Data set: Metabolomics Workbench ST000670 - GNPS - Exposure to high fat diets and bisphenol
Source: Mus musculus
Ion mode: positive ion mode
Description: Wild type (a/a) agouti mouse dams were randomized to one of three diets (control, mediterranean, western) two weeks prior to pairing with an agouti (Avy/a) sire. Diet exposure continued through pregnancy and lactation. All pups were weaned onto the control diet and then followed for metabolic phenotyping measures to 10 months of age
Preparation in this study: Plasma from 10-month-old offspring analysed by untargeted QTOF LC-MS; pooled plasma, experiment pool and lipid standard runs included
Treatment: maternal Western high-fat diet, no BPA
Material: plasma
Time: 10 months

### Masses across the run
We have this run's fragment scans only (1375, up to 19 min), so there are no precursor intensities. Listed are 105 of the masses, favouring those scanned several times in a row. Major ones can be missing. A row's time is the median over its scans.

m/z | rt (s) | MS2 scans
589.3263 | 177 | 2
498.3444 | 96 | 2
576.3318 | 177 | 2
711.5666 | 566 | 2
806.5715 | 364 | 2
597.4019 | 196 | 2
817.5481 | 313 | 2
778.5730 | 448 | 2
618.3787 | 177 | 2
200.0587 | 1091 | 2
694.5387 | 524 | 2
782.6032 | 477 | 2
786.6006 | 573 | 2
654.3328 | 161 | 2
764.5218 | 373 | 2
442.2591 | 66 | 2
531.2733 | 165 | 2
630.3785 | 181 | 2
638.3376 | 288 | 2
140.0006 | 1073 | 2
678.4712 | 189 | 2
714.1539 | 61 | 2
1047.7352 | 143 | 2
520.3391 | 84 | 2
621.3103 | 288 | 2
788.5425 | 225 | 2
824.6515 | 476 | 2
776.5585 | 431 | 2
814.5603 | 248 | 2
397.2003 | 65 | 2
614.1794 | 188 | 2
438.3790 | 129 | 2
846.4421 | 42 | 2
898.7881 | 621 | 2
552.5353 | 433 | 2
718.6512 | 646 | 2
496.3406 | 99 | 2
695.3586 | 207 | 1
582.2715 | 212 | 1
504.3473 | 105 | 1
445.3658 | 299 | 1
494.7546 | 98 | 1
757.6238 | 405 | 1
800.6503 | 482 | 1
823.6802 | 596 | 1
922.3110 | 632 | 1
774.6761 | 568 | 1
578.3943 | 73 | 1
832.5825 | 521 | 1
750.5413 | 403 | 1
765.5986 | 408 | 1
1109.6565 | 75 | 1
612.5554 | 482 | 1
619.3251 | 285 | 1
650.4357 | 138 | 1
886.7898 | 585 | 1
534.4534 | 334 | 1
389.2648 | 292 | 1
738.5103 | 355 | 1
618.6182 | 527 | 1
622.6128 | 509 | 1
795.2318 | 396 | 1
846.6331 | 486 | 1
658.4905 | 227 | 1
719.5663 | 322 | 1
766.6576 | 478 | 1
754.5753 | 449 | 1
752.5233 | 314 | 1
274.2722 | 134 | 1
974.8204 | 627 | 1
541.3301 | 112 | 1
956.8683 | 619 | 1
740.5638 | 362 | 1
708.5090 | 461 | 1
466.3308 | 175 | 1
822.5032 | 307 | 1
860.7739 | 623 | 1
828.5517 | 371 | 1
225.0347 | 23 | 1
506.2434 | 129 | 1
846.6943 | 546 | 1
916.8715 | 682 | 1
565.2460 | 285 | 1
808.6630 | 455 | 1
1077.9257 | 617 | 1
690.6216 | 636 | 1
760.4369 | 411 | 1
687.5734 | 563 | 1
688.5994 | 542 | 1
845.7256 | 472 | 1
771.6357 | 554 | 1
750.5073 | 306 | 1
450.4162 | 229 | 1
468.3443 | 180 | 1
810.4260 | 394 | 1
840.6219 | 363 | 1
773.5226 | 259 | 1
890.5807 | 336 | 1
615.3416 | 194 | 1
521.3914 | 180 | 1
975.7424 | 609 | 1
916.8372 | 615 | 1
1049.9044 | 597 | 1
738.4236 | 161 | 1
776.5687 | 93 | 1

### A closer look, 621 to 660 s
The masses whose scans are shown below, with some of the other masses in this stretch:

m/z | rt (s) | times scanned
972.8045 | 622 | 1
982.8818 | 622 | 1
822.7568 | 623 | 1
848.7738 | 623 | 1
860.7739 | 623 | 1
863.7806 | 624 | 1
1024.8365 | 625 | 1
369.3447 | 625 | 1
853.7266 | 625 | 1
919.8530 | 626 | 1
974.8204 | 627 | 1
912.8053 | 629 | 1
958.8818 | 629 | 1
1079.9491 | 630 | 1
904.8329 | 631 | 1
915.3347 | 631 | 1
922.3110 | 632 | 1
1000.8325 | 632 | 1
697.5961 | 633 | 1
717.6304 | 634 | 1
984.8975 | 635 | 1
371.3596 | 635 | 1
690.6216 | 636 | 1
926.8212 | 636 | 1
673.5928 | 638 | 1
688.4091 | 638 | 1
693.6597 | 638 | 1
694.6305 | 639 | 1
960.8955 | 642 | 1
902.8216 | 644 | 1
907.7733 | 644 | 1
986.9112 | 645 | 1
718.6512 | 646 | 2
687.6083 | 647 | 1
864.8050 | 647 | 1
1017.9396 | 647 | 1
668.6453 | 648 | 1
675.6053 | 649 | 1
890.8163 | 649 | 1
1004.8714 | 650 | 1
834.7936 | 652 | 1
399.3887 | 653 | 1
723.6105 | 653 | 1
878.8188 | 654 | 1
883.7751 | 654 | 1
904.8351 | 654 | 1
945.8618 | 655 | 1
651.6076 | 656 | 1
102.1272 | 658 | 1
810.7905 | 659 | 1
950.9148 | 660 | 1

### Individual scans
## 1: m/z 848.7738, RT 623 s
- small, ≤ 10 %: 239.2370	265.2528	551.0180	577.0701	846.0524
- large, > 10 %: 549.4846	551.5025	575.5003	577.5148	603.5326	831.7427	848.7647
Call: triacylglycerol; TG 50:2; C53H98O6; [M+NH4]+.
Annotated peaks: m/z 848.7647 C53H102NO6+ (precursor) | m/z 831.7427 C53H99O6+ (NH3 lost) | m/z 603.5326 C39H71O4+ | m/z 577.5148 C37H69O4+ | m/z 575.5003 C37H67O4+ | m/z 551.5025 C35H67O4+ | m/z 549.4846 C35H65O4+ | m/z 265.2528 C18H33O+

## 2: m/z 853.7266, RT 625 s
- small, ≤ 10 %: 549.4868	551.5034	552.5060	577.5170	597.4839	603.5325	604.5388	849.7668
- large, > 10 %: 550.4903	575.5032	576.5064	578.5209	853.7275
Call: Elutes with scan 1, and the two masses fit one molecule, C53H98O6, as [M+NH4]+ there and [M+Na]+ here. That would make the ion C53H98NaO6+.

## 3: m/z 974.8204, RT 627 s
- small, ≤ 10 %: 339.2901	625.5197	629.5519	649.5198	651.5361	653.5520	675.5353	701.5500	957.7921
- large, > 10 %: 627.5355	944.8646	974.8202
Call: Lipid: TG 60:9 (C63H104O6, [M+NH4]+).
Annotated peaks: m/z 974.8202 C63H108NO6+ (precursor) | m/z 957.7921 C63H105O6+ (NH3 lost) | m/z 701.5500 C47H73O4+ | m/z 675.5353 C45H71O4+ | m/z 653.5520 C43H73O4+ | m/z 651.5361 C43H71O4+ | m/z 629.5519 C41H73O4+ | m/z 627.5355 C41H71O4+ | m/z 625.5197 C41H69O4+ | m/z 339.2901 C21H39O3+

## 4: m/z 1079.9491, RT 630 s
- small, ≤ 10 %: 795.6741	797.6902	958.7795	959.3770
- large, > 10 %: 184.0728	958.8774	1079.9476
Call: Best ion formula, uncertain: C65H128N2O7P+.

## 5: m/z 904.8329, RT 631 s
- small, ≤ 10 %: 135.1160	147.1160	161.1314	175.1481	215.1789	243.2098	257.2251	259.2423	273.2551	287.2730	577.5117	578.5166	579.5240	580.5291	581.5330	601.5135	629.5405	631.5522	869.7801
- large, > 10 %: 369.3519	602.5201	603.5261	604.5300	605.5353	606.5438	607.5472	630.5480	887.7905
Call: Ion formula C57H110NO6+; adduct and structure open. (p = 0.94). Likely class: Glycerolipids.
Annotated peaks: m/z 606.5438 C38H72NO4+ | m/z 604.5300 C38H70NO4+ | m/z 580.5291 C36H70NO4+ | m/z 578.5166 C36H68NO4+ | m/z 369.3519 C27H45+ | m/z 287.2730 C21H35+ | m/z 273.2551 C20H33+ | m/z 259.2423 C19H31+ | m/z 243.2098 C18H27+ | m/z 215.1789 C16H23+ | m/z 175.1481 C13H19+ | m/z 161.1314 C12H17+ | m/z 147.1160 C11H15+

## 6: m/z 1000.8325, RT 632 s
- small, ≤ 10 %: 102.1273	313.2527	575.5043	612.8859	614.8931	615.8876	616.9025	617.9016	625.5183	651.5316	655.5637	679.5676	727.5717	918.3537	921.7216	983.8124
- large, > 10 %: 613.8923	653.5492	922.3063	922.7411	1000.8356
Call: Lipid: TG 62:10 (C65H106O6, [M+NH4]+).
Annotated peaks: m/z 1000.8356 C65H110NO6+ (precursor) | m/z 983.8124 C65H107O6+ (NH3 lost) | m/z 679.5676 C45H75O4+ | m/z 655.5637 C43H75O4+ | m/z 653.5492 C43H73O4+ | m/z 651.5316 C43H71O4+ | m/z 625.5183 C41H69O4+ | m/z 102.1273 C6H16N+

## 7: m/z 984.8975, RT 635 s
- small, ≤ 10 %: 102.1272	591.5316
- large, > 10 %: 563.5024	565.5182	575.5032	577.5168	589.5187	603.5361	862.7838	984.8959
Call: Ion formula C63H118NO6+; adduct and structure open. (p = 0.92).
Annotated peaks: m/z 984.8959 C63H118NO6+ (precursor) | m/z 862.7838 C54H104NO6+ | m/z 603.5361 C39H71O4+ | m/z 591.5316 C38H71O4+ | m/z 589.5187 C38H69O4+ | m/z 577.5168 C37H69O4+ | m/z 575.5032 C37H67O4+ | m/z 565.5182 C36H69O4+ | m/z 563.5024 C36H67O4+

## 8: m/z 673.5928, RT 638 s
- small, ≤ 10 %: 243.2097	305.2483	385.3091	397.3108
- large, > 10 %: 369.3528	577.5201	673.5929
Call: Best ion formula, uncertain: C47H77O2+.

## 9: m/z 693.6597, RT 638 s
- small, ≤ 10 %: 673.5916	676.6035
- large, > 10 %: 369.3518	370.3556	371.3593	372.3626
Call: Best ion formula, uncertain: C48H85O2+.

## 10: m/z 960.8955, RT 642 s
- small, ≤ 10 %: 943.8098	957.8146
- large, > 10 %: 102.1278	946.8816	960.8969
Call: Best ion formula, uncertain: C61H118NO6+. (p = 0.80).
Annotated peaks: m/z 960.8969 C61H118NO6+ (precursor) | m/z 946.8816 C60H116NO6+ (CH2 lost)

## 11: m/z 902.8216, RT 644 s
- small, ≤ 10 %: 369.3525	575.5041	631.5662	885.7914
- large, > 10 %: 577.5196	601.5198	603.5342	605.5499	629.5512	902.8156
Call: Lipid: TG 54:3 (C57H104O6, [M+NH4]+).
Annotated peaks: m/z 902.8156 C57H108NO6+ (precursor) | m/z 885.7914 C57H105O6+ (NH3 lost) | m/z 629.5512 C41H73O4+ | m/z 605.5499 C39H73O4+ | m/z 603.5342 C39H71O4+ | m/z 601.5198 C39H69O4+ | m/z 577.5196 C37H69O4+ | m/z 575.5041 C37H67O4+

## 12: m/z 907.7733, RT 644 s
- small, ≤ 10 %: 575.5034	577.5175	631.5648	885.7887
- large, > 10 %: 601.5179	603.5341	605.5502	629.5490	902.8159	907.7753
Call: Elutes with scan 11, and the two masses fit one molecule, C57H104O6, as [M+NH4]+ there and [M+Na]+ here. So this ion is probably C57H104NaO6+.

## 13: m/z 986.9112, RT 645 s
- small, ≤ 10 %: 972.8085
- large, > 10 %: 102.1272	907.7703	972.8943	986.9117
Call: Ion formula C63H120NO6+; adduct and structure open. A better scan would help confirm this.

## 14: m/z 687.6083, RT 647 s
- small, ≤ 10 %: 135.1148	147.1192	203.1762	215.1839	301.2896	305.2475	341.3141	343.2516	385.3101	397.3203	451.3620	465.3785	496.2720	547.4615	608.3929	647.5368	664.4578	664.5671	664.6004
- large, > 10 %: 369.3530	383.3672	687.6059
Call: [M+H]+ of C48H78O2; probably SE 28:1/20:4, CCCCCC=CCC=CCC=CCC=CCCCC(=O)OC1CCC2(C)C(=CCC3C2CCC2(C)C(C(C)CCC(C)C(C)C)CCC32)C1 or a near isomer. (p = 0.74). Likely class: Steroids and steroid derivatives.
Annotated peaks: m/z 687.6059 C48H79O2+ (precursor) | m/z 385.3101 C26H41O2+ | m/z 383.3672 C28H47+ | m/z 369.3530 C27H45+ | m/z 301.2896 C22H37+
Structure candidates for C48H78O2 [M+H]+, most likely first: SE 28:1/20:4, CCCCCC=CCC=CCC=CCC=CCCCC(=O)OC1CCC2(C)C(=CCC3C2CCC2(C)C(C(C)CCC(C)C(C)C)CCC32)C1, p=38% | CCCCCC=CCC=CCC=CCCCCCCC(=O)OC1CCC2(C)C(=CCC3C2CCC2(C)C(C(C)C=CC(C)C(C)C)CCC32)C1, p=3% | CCC=CCC=CCC=CCCCCCCCCC(=O)OC1CCC2(C)C(=CCC3C2CCC2(C)C(C(C)C=CC(CC)C(C)C)CCC32)C1, p=3% | something else, p=56%

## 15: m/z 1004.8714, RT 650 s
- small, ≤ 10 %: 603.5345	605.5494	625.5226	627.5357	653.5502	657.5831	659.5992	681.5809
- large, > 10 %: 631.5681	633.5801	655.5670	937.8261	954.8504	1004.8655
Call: Best ion formula, uncertain: C65H114NO6+. A better scan would help confirm this. (p = 0.72).
Annotated peaks: m/z 1004.8655 C65H114NO6+ (precursor) | m/z 954.8504 C61H112NO6+ (C4H2 lost) | m/z 937.8261 C61H109O6+ (C4H5N lost) | m/z 681.5809 C45H77O4+ | m/z 659.5992 C43H79O4+ | m/z 657.5831 C43H77O4+ | m/z 655.5670 C43H75O4+ | m/z 653.5502 C43H73O4+ | m/z 633.5801 C41H77O4+ | m/z 631.5681 C41H75O4+ | m/z 627.5357 C41H71O4+ | m/z 605.5494 C39H73O4+

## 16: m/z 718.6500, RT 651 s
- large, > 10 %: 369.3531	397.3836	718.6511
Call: [M+NH4]+ of C49H80O2; a weak lead is SE 29:1/20:4, CCC=CCC=CCC=CCC=CCCCCCCC(=O)OC1CCC2(C)C(=CCC3C2CCC2(C)C(C(C)CCC(CC)C(C)C)CCC32)C1 or something close to it. (p = 0.62). Likely class: Steroids and steroid derivatives.
Annotated peaks: m/z 718.6511 C49H84NO2+ (precursor) | m/z 397.3836 C29H49+ | m/z 369.3531 C27H45+

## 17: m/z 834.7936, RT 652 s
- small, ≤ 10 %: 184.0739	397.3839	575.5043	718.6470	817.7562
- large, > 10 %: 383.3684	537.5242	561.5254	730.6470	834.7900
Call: Best ion formula, uncertain: C53H104NO5+.
Annotated peaks: m/z 834.7900 C53H104NO5+ (precursor) | m/z 561.5254 C37H69O3+ | m/z 537.5242 C35H69O3+ | m/z 397.3839 C29H49+ | m/z 383.3684 C28H47+

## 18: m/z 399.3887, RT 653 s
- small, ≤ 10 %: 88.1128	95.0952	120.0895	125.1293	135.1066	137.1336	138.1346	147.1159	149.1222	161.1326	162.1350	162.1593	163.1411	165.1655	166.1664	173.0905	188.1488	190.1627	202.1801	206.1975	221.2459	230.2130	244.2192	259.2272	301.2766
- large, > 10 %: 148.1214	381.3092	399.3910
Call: Fragments with one fitting formula: 162.1593 C7H20N3O+, 161.1326 C12H17+, 137.1336 C10H17+, 88.1128 C5H14N+.

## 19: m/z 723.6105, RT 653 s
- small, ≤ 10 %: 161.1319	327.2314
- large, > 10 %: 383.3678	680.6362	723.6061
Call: Probably CE 22:4, C49H80O2, as [M+Na]+. This ion alone may not settle the call. (p = 0.72).
Annotated peaks: m/z 723.6061 C49H80NaO2+ (precursor) | m/z 383.3678 C28H47+

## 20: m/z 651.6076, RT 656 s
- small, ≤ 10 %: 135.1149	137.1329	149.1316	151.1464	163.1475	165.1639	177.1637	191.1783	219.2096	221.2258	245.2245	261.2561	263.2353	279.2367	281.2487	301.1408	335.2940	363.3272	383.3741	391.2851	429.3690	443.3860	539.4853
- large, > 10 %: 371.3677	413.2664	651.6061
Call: Best ion formula, uncertain: C45H79O2+.

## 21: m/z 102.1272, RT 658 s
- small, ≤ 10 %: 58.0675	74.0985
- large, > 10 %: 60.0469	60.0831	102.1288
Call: Best ion formula, uncertain: C6H16N+. Possibly formed in the source.

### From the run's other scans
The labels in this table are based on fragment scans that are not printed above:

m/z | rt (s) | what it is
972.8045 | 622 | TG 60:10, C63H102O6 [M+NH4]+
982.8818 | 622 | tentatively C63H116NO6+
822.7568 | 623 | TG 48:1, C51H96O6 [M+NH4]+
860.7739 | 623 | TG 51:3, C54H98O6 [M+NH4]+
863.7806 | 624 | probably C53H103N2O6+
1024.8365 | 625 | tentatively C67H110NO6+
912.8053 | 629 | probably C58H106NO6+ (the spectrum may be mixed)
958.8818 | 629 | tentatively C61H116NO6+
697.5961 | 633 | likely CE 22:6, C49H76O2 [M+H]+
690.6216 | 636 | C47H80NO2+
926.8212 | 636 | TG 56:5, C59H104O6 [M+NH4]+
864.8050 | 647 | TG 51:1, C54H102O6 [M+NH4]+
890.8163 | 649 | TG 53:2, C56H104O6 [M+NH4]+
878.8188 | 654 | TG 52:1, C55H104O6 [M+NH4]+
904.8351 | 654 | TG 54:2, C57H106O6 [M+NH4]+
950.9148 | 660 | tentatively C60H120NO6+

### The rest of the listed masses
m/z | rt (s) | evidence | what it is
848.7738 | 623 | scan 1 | TG 50:2, C53H98O6 [M+NH4]+
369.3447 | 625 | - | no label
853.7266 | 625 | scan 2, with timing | probably [M+Na]+ of the molecule that gives 848.7738 (TG 50:2)
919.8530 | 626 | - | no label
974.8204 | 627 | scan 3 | TG 60:9, C63H104O6 [M+NH4]+
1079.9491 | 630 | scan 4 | tentatively C65H128N2O7P+
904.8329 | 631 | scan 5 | C57H110NO6+
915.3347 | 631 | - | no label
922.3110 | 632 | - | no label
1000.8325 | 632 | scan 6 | TG 62:10, C65H106O6 [M+NH4]+
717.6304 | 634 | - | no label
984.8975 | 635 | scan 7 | C63H118NO6+
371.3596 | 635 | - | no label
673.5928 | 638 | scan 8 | tentatively C47H77O2+
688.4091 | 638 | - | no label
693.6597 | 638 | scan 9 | tentatively C48H85O2+
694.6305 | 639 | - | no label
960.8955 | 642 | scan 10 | tentatively C61H118NO6+
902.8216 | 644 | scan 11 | TG 54:3, C57H104O6 [M+NH4]+
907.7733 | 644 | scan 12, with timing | probably [M+Na]+ of the molecule that gives 902.8216 (TG 54:3)
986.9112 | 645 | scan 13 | probably C63H120NO6+
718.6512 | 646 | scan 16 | tentatively SE 29:1/20:4 or an isomer, C49H80O2 [M+NH4]+
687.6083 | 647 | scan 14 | likely SE 28:1/20:4 or an isomer, C48H78O2 [M+H]+
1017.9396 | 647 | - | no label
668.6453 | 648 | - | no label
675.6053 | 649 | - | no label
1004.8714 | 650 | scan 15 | tentatively C65H114NO6+
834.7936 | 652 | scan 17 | tentatively C53H104NO5+
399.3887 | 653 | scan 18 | no label
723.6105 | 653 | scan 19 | likely CE 22:4, C49H80O2 [M+Na]+
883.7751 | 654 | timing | probably [M+Na]+ of the molecule that gives 878.8188 (TG 52:1)
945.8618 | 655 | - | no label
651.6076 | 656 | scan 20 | tentatively C45H79O2+
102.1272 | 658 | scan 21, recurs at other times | tentatively C6H16N+ (perhaps background, or a peak's tail)
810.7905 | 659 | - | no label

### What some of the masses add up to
- At 623 s, 2 masses probably come from one molecule, TG 50:2 (C53H98O6): 848.7738 [M+NH4]+ and 853.7266 [M+Na]+.
- At 644 s, 2 masses probably come from one molecule, TG 54:3 (C57H104O6): 902.8216 [M+NH4]+ and 907.7733 [M+Na]+.
- At 654 s, 2 masses probably come from one molecule, TG 52:1 (C55H104O6): 878.8188 [M+NH4]+ and 883.7751 [M+Na]+.